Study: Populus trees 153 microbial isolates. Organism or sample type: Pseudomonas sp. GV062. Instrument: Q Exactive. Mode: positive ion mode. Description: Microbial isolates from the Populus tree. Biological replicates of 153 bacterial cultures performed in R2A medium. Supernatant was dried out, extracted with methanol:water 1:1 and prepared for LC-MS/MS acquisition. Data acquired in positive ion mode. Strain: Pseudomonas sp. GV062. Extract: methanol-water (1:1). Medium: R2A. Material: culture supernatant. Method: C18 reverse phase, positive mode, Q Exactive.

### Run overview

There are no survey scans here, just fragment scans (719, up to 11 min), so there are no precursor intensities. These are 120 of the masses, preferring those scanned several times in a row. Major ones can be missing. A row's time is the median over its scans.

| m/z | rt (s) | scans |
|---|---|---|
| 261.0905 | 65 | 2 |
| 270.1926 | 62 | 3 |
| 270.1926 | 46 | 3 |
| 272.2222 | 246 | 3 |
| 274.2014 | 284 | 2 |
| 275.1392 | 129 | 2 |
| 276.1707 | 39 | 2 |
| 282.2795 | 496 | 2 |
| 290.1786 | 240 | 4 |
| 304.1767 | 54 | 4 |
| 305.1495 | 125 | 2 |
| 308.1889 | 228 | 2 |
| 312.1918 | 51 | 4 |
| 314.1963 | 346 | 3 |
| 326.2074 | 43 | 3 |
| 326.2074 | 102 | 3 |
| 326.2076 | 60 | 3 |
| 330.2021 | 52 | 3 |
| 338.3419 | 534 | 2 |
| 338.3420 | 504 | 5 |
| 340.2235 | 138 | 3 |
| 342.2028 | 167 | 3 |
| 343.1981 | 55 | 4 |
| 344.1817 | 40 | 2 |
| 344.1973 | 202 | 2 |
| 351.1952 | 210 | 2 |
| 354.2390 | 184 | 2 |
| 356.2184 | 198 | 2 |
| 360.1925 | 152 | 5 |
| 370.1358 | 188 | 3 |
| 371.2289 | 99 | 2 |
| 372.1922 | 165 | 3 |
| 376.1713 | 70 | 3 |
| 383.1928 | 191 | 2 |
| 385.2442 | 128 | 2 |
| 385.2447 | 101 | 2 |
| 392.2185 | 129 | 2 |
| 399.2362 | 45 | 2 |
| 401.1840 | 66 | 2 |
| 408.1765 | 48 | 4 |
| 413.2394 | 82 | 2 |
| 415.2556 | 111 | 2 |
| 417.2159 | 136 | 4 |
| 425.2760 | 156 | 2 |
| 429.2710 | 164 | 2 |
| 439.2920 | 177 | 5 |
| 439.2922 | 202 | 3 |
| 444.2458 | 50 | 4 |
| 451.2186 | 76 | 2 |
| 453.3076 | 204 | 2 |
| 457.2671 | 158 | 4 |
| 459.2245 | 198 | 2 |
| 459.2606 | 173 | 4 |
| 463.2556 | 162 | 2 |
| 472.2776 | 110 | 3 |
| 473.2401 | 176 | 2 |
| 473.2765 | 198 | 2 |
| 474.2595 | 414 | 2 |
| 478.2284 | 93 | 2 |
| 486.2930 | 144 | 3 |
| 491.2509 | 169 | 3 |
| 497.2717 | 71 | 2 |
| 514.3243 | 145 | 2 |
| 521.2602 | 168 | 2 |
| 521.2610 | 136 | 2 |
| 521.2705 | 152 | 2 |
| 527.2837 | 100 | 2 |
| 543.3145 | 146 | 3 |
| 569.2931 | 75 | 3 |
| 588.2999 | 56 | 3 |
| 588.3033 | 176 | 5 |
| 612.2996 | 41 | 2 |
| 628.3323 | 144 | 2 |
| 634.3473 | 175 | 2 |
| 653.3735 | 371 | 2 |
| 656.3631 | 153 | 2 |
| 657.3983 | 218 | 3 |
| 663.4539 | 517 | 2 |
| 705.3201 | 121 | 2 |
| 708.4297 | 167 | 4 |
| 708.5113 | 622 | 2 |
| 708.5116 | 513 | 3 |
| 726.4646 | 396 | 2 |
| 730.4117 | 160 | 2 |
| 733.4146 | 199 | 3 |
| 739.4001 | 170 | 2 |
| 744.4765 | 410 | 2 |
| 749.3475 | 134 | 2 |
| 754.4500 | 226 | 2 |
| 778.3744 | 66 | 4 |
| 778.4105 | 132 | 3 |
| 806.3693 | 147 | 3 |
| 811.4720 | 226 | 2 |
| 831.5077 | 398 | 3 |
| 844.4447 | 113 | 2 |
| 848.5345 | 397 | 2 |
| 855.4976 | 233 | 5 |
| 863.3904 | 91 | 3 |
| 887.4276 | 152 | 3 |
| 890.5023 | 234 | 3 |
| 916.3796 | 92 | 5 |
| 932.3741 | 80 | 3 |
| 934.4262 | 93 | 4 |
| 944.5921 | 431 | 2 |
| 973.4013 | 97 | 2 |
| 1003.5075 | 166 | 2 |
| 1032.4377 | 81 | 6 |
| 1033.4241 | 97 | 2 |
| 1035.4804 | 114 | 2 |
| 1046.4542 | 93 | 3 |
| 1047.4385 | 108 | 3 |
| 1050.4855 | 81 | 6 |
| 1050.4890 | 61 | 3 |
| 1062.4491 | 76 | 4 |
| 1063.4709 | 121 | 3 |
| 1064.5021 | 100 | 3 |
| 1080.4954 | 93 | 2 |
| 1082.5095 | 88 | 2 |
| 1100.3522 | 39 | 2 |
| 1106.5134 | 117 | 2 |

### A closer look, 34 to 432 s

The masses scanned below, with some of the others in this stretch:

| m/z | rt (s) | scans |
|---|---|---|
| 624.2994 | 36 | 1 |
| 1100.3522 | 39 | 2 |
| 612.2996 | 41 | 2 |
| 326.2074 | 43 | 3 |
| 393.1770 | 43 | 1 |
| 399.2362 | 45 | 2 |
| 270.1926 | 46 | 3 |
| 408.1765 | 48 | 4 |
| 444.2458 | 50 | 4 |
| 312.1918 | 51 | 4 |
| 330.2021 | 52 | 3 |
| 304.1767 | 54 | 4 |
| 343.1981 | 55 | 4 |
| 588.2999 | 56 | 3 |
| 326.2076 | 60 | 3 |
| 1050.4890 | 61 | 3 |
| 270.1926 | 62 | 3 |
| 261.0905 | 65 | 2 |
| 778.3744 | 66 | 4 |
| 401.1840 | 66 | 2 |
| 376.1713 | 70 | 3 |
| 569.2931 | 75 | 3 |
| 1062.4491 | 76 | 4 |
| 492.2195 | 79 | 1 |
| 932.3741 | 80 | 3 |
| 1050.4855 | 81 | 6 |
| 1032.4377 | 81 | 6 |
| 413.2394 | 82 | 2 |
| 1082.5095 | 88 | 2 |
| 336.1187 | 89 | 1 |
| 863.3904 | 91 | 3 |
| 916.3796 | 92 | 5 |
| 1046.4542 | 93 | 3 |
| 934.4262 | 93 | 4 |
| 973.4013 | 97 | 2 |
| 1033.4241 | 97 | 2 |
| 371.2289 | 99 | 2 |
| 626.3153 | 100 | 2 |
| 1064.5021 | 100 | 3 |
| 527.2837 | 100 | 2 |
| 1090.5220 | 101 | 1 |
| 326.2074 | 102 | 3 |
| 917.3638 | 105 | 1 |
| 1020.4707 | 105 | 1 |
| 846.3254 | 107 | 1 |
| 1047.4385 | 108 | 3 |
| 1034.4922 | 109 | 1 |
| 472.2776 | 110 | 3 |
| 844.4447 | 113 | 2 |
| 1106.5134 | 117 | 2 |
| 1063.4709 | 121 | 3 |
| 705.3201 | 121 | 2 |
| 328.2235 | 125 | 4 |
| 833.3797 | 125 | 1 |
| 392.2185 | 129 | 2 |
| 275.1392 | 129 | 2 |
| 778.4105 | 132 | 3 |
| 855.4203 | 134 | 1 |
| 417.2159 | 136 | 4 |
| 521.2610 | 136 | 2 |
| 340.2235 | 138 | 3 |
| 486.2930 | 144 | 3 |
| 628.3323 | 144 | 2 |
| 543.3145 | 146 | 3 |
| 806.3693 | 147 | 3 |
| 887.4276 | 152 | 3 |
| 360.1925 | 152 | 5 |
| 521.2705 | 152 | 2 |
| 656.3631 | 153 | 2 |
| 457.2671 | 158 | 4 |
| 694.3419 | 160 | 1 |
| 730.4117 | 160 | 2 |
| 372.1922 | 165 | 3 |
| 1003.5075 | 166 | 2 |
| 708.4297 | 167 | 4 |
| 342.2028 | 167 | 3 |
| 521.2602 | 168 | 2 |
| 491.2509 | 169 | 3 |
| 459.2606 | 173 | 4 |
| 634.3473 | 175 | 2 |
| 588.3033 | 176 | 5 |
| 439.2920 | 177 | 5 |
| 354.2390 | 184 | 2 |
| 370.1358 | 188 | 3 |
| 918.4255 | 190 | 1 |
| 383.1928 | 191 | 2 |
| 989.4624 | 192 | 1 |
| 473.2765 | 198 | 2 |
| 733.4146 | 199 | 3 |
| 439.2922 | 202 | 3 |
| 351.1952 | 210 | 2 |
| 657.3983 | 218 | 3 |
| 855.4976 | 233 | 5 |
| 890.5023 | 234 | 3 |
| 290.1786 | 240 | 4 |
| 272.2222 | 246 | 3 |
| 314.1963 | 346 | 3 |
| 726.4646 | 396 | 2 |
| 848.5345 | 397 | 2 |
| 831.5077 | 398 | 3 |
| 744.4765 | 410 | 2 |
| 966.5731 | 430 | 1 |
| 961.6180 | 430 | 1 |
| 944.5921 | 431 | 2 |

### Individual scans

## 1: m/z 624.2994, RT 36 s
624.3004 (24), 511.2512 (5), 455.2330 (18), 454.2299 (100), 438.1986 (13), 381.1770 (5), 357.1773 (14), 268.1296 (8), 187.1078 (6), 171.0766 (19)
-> Tentative formulas, best first: C27H42N7O10+ 0.15. Small ions: 171.0766 C7H11N2O3+.

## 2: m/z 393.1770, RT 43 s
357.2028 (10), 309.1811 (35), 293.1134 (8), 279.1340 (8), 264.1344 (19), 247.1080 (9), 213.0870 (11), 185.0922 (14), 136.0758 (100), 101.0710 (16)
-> Ion C18H25N4O6+, likely [M+H]+ of C18H24N4O6; structure open.
Fragment ions: 101.0710 C4H9N2O+ | 136.0758 C8H10NO+ | 185.0922 C8H13N2O3+ | 213.0870 C9H13N2O4+ | 247.1080 C13H15N2O3+ | 264.1344 C13H18N3O3+ | 279.1340 C14H19N2O4+ | 293.1134 C14H17N2O5+ | 309.1811 C16H25N2O4+ (C2N2O2 lost)

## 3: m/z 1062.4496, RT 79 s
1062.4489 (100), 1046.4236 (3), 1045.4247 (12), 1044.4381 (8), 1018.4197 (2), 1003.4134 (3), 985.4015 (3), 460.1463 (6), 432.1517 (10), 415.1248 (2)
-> Mass differences fit NH3 to 1045.4247, H2O to 1044.4381.

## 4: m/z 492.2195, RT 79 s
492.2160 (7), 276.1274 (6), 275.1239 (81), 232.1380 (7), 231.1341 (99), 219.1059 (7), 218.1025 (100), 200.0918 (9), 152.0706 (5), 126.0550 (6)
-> Tentative formulas, best first: C21H38N3O6S2+ 0.11. Small ions: 152.0706 C8H10NO2+, 126.0550 C6H8NO2+.

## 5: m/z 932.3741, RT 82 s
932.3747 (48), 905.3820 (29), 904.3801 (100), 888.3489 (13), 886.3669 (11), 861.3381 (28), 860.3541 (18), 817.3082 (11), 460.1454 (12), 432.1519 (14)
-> Mass differences fit CO to 904.3801, CH2O2 to 886.3669.

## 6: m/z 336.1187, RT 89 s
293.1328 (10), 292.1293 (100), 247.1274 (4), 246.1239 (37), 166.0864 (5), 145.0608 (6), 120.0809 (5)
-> Tentative formulas, best first: C16H19FN3O2S+ 0.67; C15H18N3O6+ 0.32. If right, neutral C16H18FN3O2S, [M+H]+. Assuming C16H19FN3O2S+: assigned product ions: 292.1293 C15H19FN3S+, 246.1239 C13H16N3O2+, 166.0864 C9H12NO2+, 120.0809 C8H10N+. Mass differences fit CO2 to 292.1293.

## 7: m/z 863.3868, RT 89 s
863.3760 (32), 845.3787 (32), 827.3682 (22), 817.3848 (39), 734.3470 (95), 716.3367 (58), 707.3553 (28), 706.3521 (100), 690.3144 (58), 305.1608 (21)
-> Mass differences fit H2O to 845.3787, 2 H2O to 827.3682, C5H7NO3 to 734.3470.

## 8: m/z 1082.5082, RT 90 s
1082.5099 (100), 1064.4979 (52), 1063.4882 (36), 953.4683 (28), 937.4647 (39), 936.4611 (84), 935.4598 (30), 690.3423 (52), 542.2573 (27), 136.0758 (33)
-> Mass differences fit H2O to 1064.4979, C5H7NO3 to 953.4683. Small ions: 136.0758 C8H10NO+.

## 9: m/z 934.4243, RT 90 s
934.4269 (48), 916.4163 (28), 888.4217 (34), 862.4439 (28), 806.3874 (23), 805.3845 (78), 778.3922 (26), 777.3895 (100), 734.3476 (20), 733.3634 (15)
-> Mass differences fit H2O to 916.4163, CH2O2 to 888.4217, C5H7NO3 to 805.3845.

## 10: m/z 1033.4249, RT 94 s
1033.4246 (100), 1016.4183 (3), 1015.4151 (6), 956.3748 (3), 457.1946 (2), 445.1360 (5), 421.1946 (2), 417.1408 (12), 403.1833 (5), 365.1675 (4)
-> Mass differences fit H2O to 1015.4151.

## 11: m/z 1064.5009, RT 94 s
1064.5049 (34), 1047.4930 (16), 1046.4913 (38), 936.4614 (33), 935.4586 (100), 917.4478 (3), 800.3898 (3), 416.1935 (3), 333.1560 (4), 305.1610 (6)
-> Mass differences fit H2O to 1046.4913, C5H7NO3 to 935.4586.

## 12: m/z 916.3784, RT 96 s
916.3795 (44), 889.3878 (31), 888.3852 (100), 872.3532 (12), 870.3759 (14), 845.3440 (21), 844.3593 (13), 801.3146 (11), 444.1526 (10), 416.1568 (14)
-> Mass differences fit CO to 888.3852, CH2O2 to 870.3759.

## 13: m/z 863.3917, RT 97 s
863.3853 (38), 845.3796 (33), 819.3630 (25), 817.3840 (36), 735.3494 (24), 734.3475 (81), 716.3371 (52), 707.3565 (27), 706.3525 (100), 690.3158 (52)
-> Mass differences fit H2O to 845.3796, C5H7NO3 to 734.3475.

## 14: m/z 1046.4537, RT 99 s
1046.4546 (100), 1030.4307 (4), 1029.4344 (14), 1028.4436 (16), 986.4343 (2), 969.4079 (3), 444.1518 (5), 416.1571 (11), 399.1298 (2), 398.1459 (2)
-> Mass differences fit H2O to 1028.4436, C2H4O2 to 986.4343.

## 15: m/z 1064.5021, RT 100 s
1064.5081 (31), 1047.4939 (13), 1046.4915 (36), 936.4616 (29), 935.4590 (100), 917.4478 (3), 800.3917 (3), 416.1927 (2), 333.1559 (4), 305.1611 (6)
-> Mass differences fit H2O to 1046.4915, C5H7NO3 to 935.4590.

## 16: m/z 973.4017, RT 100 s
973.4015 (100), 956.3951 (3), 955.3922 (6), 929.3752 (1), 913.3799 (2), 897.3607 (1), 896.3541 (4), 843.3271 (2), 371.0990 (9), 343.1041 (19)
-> Mass differences fit H2O to 955.3922, C2H4O2 to 913.3799.

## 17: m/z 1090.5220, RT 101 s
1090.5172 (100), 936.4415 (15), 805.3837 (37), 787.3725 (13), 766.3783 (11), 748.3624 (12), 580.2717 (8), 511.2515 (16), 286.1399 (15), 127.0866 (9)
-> Small ions: 127.0866 C6H11N2O+.

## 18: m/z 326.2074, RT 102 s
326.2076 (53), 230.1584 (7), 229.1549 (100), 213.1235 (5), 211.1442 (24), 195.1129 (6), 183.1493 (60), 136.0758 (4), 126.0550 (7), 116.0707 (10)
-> Ion C16H28N3O4+, likely [M+H]+ of C16H27N3O4; structure open. Class: Polypeptides.
Fragment ions: 116.0707 C5H10NO2+ | 126.0550 C6H8NO2+ | 136.0758 C8H10NO+ | 183.1493 C10H19N2O+ | 195.1129 C10H15N2O2+ | 211.1442 C11H19N2O2+ | 213.1235 C10H17N2O3+ | 229.1549 C11H21N2O3+ (C5H7NO lost) | 326.2076 precursor
Structure candidates for C16H27N3O4 [M+H]+, most likely first: Pro-Ile-Pro, CCC(C)C(NC(=O)C1CCCN1)C(=O)N1CCCC1C(=O)O: 0.20 | Pro-Pro-Ile, CCC(C)C(NC(=O)C1CCCN1C(=O)C1CCCN1)C(=O)O: 0.11 | Pro-Leu-Pro, CC(C)CC(NC(=O)C1CCCN1)C(=O)N1CCCC1C(=O)O: 0.08 | Pro-Pro-Leu, CC(C)CC(NC(=O)C1CCCN1C(=O)C1CCCN1)C(=O)O: 0.05 | other: 0.56

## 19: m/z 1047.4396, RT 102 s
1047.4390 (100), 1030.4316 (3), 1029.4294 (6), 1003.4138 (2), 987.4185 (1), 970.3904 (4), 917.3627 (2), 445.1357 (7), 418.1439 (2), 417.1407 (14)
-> Mass differences fit H2O to 1029.4294, C2H4O2 to 987.4185.

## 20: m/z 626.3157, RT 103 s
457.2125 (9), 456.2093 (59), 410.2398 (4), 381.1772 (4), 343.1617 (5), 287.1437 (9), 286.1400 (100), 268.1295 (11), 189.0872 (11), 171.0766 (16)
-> Tentative composition C27H44N7O10+.
Fragment ions: 171.0766 C7H11N2O3+ | 189.0872 C7H13N2O4+ | 268.1295 C12H18N3O4+ | 286.1400 C12H20N3O5+ | 343.1617 C14H23N4O6+ | 456.2093 C19H30N5O8+

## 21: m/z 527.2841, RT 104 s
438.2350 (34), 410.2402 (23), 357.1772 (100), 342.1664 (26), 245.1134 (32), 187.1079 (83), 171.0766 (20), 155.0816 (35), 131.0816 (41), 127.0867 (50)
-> Ion C23H39N6O8+, likely [M+H]+ of C23H38N6O8; structure open. A better scan would help confirm this.
Fragment ions: 127.0867 C6H11N2O+ | 131.0816 C5H11N2O2+ | 155.0816 C7H11N2O2+ | 171.0766 C7H11N2O3+ | 187.1079 C8H15N2O3+ | 245.1134 C10H17N2O5+ | 342.1664 C15H24N3O6+ | 357.1772 C15H25N4O6+ | 410.2402 C19H32N5O5+ | 438.2350 C20H32N5O6+ (C3H7NO2 lost)

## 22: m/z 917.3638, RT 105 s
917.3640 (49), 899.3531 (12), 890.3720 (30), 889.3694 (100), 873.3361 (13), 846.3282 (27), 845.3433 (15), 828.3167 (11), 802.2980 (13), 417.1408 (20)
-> Mass differences fit H2O to 899.3531, CO to 889.3694.

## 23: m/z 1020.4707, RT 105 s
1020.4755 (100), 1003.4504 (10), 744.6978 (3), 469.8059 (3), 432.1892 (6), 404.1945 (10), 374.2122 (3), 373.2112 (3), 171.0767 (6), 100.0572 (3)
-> Small ions: 171.0767 C7H11N2O3+.

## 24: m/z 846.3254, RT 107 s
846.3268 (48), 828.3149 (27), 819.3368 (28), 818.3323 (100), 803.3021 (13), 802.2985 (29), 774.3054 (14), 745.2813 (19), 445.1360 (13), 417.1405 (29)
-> Mass differences fit H2O to 828.3149, CO to 818.3323.

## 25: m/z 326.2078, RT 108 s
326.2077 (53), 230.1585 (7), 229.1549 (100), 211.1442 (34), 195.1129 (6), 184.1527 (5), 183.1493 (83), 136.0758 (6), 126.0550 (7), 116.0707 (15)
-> Ion C16H28N3O4+, likely [M+H]+ of C16H27N3O4; structure open. Class: Polypeptides.
Fragment ions: 116.0707 C5H10NO2+ | 126.0550 C6H8NO2+ | 136.0758 C8H10NO+ | 183.1493 C10H19N2O+ | 195.1129 C10H15N2O2+ | 211.1442 C11H19N2O2+ | 229.1549 C11H21N2O3+ (C5H7NO lost) | 326.2077 precursor
Structure candidates for C16H27N3O4 [M+H]+, most likely first: Pro-Ile-Pro, CCC(C)C(NC(=O)C1CCCN1)C(=O)N1CCCC1C(=O)O: 0.20 | Pro-Pro-Ile, CCC(C)C(NC(=O)C1CCCN1C(=O)C1CCCN1)C(=O)O: 0.11 | Pro-Leu-Pro, CC(C)CC(NC(=O)C1CCCN1)C(=O)N1CCCC1C(=O)O: 0.08 | Pro-Pro-Leu, CC(C)CC(NC(=O)C1CCCN1C(=O)C1CCCN1)C(=O)O: 0.05 | other: 0.56

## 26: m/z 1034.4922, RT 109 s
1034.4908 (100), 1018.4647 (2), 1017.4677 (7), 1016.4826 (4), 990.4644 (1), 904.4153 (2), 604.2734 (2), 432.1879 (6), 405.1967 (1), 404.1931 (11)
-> Tentative composition C44H68N13O16+. This ion alone may not settle the call.
Fragment ions: 990.4644 C42H64N13O15+ (C2H4O lost) | 1016.4826 C44H66N13O15+ (H2O lost) | 1017.4677 C44H65N12O16+ (NH3 lost) | 1034.4908 precursor

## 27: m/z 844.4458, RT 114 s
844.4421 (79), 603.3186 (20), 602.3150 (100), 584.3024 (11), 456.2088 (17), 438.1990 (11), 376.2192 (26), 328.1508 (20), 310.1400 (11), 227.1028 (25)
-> Tentative composition C36H62N9O14+.
Fragment ions: 227.1028 C10H15N2O4+ | 310.1400 C14H20N3O5+ | 844.4421 precursor

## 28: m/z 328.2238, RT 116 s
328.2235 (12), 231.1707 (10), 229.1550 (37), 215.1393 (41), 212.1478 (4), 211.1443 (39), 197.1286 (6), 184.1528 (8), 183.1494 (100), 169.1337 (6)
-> Ion C16H30N3O4+, likely [M+H]+ of C16H29N3O4; structure open.
Fragment ions: 169.1337 C9H17N2O+ | 183.1494 C10H19N2O+ | 197.1286 C10H17N2O2+ | 211.1443 C11H19N2O2+ | 215.1393 C10H19N2O3+ | 229.1550 C11H21N2O3+ (C5H9NO lost) | 231.1707 C11H23N2O3+ (C5H7NO lost) | 328.2235 precursor
Structure candidates for C16H29N3O4 [M+H]+, most likely first: Ile-Pro-Val, CCC(C)C(N)C(=O)N1CCCC1C(=O)NC(C(=O)O)C(C)C: 0.28 | Leu-Pro-Val, CC(C)CC(N)C(=O)N1CCCC1C(=O)NC(C(=O)O)C(C)C: 0.14 | Diprotin B, CC(C)CC(NC(=O)C1CCCN1C(=O)C(N)C(C)C)C(=O)O: 0.08 | CCC(C)C(NC(=O)C1CCCN1C(=O)C(N)C(C)C)C(=O)O: 0.06 | other: 0.44

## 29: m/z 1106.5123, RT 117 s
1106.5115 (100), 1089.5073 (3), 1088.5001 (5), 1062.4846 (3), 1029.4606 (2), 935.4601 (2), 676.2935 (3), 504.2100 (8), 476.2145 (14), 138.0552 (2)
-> Mass differences fit H2O to 1088.5001. Small ions: 138.0552 C7H8NO2+.

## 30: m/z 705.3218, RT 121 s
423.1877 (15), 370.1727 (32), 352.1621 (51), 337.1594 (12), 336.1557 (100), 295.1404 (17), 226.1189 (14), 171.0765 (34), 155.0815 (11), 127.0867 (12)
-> Ion C31H45N8O11+, likely [M+H]+ of C31H44N8O11; structure open.
Fragment ions: 127.0867 C6H11N2O+ | 155.0815 C7H11N2O2+ | 171.0765 C7H11N2O3+ | 226.1189 C10H16N3O3+ | 295.1404 C13H19N4O4+ | 352.1621 C15H22N5O5+ | 370.1727 C15H24N5O6+

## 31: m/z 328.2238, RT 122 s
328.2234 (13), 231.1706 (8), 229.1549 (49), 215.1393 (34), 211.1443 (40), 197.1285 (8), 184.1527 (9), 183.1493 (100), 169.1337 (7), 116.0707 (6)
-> Ion C16H30N3O4+, likely [M+H]+ of C16H29N3O4; structure open.
Fragment ions: 116.0707 C5H10NO2+ | 169.1337 C9H17N2O+ | 183.1493 C10H19N2O+ | 197.1285 C10H17N2O2+ | 211.1443 C11H19N2O2+ | 215.1393 C10H19N2O3+ | 229.1549 C11H21N2O3+ (C5H9NO lost) | 231.1706 C11H23N2O3+ (C5H7NO lost) | 328.2234 precursor
Structure candidates for C16H29N3O4 [M+H]+, most likely first: Ile-Pro-Val, CCC(C)C(N)C(=O)N1CCCC1C(=O)NC(C(=O)O)C(C)C: 0.28 | Leu-Pro-Val, CC(C)CC(N)C(=O)N1CCCC1C(=O)NC(C(=O)O)C(C)C: 0.14 | Diprotin B, CC(C)CC(NC(=O)C1CCCN1C(=O)C(N)C(C)C)C(=O)O: 0.08 | CCC(C)C(NC(=O)C1CCCN1C(=O)C(N)C(C)C)C(=O)O: 0.06 | other: 0.44

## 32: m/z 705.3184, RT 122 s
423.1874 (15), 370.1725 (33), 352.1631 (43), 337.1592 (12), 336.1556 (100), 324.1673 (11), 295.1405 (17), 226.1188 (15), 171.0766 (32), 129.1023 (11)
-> Ion C31H45N8O11+, likely [M+H]+ of C31H44N8O11; structure open.
Fragment ions: 129.1023 C6H13N2O+ | 171.0766 C7H11N2O3+ | 226.1188 C10H16N3O3+ | 295.1405 C13H19N4O4+ | 324.1673 C14H22N5O4+ | 336.1556 C16H22N3O5+

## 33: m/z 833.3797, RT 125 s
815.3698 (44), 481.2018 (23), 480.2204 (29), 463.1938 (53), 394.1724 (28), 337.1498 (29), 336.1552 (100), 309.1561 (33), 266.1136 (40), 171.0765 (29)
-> Mass differences fit H2O to 815.3698. Small ions: 171.0765 C7H11N2O3+.

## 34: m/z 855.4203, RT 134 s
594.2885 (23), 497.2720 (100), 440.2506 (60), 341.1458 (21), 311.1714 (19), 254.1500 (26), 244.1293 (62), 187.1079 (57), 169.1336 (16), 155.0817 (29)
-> Small ions: 169.1336 C9H17N2O+, 155.0817 C7H11N2O2+.

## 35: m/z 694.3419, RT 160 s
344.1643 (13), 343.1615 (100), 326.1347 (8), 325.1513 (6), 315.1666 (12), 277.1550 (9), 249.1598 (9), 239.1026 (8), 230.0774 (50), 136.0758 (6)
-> Small ions: 136.0758 C8H10NO+.

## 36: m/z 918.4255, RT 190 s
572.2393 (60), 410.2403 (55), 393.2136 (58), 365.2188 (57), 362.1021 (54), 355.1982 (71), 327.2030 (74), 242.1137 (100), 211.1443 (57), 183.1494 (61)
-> No confident match or formula.

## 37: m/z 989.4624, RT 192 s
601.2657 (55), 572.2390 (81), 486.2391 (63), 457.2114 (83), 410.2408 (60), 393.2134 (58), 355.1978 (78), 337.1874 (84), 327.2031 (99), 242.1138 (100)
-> Not annotated.

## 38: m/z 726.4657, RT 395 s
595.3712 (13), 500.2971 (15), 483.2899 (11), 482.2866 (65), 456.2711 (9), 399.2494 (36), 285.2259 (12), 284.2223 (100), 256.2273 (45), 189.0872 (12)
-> Unknown.

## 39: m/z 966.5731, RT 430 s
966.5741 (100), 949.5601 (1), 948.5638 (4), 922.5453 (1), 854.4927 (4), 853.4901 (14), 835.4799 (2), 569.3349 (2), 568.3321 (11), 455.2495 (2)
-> Tentative composition C45H81N7NaO14+. This ion alone may not settle the call.
Fragment ions: 922.5453 C43H77N7NaO13+ (C2H4O lost) | 948.5638 C45H79N7NaO13+ (H2O lost) | 966.5741 precursor

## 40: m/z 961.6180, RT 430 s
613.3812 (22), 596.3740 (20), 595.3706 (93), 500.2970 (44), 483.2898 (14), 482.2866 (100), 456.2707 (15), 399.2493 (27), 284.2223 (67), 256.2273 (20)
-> Tentative composition C45H85N8O14+. This ion alone may not settle the call.
Fragment ions: 256.2273 C15H30NO2+ | 284.2223 C16H30NO3+

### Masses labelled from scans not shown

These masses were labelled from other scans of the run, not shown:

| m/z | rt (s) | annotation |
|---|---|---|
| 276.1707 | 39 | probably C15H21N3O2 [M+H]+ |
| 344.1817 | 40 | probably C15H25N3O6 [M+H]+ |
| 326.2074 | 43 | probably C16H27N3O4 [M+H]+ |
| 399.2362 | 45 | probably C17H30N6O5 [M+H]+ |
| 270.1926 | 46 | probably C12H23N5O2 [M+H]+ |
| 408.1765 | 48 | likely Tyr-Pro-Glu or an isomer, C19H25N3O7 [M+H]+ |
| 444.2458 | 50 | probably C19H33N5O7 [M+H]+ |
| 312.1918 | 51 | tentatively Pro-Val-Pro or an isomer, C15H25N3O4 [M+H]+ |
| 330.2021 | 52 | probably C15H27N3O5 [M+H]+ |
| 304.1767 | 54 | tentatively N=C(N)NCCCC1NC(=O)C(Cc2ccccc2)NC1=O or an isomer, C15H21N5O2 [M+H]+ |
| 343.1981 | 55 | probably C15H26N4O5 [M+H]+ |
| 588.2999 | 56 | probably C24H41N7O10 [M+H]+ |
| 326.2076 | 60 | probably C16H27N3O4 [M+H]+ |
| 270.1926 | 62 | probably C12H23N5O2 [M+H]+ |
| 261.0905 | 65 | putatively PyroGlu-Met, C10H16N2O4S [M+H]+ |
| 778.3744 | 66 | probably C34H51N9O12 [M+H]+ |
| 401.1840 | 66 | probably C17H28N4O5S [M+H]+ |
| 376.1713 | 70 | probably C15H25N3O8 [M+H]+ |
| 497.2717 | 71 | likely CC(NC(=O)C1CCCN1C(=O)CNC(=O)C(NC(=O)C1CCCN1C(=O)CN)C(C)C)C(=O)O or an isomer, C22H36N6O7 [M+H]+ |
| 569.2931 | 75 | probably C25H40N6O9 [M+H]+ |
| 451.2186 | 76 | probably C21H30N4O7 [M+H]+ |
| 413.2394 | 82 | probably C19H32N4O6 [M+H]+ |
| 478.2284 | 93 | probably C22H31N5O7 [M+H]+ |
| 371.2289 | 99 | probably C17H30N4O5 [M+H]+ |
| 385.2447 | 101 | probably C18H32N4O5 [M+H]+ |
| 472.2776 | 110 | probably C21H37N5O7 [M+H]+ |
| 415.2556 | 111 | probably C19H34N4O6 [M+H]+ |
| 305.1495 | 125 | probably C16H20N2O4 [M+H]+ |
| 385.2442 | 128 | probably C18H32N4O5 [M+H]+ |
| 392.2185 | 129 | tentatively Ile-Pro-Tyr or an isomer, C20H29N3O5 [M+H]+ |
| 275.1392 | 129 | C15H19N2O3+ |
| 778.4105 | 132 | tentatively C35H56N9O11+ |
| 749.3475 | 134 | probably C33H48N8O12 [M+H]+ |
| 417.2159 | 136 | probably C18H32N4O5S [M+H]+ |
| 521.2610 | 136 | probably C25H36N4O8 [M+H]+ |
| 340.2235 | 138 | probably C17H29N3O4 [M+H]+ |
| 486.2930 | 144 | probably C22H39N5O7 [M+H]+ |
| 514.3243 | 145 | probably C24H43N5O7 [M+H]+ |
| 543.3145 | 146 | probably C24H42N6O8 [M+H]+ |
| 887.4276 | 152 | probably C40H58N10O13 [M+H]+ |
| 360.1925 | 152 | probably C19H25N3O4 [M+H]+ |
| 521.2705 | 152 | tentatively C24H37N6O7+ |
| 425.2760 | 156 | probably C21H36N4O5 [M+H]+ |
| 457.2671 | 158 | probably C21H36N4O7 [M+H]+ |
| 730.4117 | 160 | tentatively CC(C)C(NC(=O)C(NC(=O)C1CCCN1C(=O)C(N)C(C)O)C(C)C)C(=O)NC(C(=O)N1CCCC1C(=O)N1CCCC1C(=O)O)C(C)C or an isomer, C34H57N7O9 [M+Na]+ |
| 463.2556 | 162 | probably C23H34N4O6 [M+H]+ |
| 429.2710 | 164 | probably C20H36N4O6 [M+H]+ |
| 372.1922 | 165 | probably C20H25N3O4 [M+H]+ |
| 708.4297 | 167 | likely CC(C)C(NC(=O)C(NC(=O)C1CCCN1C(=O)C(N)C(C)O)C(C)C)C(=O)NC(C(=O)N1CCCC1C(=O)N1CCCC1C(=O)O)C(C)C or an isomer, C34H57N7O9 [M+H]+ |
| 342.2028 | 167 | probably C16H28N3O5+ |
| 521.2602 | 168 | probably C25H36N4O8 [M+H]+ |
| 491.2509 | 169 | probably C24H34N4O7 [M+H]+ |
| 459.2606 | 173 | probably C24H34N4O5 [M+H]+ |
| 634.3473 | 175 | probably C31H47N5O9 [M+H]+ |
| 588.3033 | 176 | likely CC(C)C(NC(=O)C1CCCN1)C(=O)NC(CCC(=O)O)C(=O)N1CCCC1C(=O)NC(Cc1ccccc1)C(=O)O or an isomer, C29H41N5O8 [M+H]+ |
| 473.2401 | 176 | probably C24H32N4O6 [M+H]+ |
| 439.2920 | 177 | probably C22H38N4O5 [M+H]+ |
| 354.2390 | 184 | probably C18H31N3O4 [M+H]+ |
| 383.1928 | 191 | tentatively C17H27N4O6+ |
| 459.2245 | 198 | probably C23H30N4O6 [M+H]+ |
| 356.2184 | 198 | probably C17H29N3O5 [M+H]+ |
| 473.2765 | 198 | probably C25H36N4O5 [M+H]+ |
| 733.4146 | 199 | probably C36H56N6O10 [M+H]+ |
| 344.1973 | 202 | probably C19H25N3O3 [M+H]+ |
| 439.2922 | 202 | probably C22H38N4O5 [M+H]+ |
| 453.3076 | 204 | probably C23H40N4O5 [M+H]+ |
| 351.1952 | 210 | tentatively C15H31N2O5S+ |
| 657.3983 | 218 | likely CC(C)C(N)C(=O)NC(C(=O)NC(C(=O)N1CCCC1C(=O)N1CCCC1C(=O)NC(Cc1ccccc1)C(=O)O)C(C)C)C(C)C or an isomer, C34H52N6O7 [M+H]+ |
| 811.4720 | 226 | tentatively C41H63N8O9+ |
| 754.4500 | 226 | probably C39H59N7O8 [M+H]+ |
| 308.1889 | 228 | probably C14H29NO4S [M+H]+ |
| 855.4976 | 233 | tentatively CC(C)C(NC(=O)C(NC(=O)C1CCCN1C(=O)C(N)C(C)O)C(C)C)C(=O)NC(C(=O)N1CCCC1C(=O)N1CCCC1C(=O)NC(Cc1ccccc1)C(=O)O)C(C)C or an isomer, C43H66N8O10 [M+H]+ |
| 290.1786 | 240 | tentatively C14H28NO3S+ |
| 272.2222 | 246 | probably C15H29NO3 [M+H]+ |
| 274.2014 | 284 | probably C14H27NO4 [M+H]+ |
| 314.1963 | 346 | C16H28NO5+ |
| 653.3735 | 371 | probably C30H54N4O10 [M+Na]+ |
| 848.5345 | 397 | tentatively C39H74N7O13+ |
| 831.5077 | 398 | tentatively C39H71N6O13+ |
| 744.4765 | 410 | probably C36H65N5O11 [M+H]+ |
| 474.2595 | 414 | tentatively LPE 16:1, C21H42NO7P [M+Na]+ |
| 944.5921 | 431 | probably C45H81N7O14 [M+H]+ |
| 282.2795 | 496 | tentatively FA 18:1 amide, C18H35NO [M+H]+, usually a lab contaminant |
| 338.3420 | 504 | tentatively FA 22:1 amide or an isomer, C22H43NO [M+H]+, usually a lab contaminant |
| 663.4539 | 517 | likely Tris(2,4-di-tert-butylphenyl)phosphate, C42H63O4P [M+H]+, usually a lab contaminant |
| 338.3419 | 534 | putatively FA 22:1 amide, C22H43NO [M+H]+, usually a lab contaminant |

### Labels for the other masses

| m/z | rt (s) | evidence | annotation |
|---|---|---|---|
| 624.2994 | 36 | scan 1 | unknown |
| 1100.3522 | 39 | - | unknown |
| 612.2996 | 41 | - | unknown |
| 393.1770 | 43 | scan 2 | probably C18H24N4O6 [M+H]+ |
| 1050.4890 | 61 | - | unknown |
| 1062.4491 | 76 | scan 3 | unknown |
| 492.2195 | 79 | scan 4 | unknown |
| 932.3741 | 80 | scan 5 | unknown |
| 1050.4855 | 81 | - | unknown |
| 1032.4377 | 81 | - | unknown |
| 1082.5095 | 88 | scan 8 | unknown |
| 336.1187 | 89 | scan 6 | unknown |
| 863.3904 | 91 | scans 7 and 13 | unknown |
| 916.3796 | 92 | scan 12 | unknown |
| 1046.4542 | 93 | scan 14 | unknown |
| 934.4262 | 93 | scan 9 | unknown |
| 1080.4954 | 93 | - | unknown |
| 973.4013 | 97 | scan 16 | unknown |
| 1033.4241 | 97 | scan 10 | unknown |
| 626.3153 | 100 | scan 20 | tentatively C27H44N7O10+ |
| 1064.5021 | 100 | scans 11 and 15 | unknown |
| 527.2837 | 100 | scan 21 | probably C23H38N6O8 [M+H]+ |
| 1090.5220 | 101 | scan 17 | unknown |
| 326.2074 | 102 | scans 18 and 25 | probably C16H27N3O4 [M+H]+ |
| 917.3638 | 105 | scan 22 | unknown |
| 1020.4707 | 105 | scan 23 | unknown |
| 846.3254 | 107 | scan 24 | unknown |
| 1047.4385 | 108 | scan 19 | unknown |
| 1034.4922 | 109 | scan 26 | tentatively C44H68N13O16+ |
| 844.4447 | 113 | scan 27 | tentatively C36H62N9O14+ |
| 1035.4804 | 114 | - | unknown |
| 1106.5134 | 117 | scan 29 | unknown |
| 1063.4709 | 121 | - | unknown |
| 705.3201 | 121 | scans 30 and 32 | probably C31H44N8O11 [M+H]+ |
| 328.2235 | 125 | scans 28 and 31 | probably C16H29N3O4 [M+H]+ |
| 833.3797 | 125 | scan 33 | unknown |
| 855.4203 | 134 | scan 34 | unknown |
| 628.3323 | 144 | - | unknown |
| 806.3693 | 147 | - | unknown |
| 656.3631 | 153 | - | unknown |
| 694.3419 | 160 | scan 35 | unknown |
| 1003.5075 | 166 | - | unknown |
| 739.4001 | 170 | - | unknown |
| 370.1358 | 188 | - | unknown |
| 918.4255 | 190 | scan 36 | unknown |
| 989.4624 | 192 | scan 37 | unknown |
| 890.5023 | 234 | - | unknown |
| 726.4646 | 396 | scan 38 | unknown |
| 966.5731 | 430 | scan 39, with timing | probably [M+Na]+ of the molecule that gives 944.5921 (C45H81N7O14) |
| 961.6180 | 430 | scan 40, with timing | probably [M+NH4]+ of the molecule that gives 944.5921 (C45H81N7O14) |
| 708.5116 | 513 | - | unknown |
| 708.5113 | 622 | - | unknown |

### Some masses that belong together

- At 431 s, 3 masses probably come from one molecule, C45H81N7O14: 944.5921 [M+H]+, 966.5731 [M+Na]+ and 961.6180 [M+NH4]+.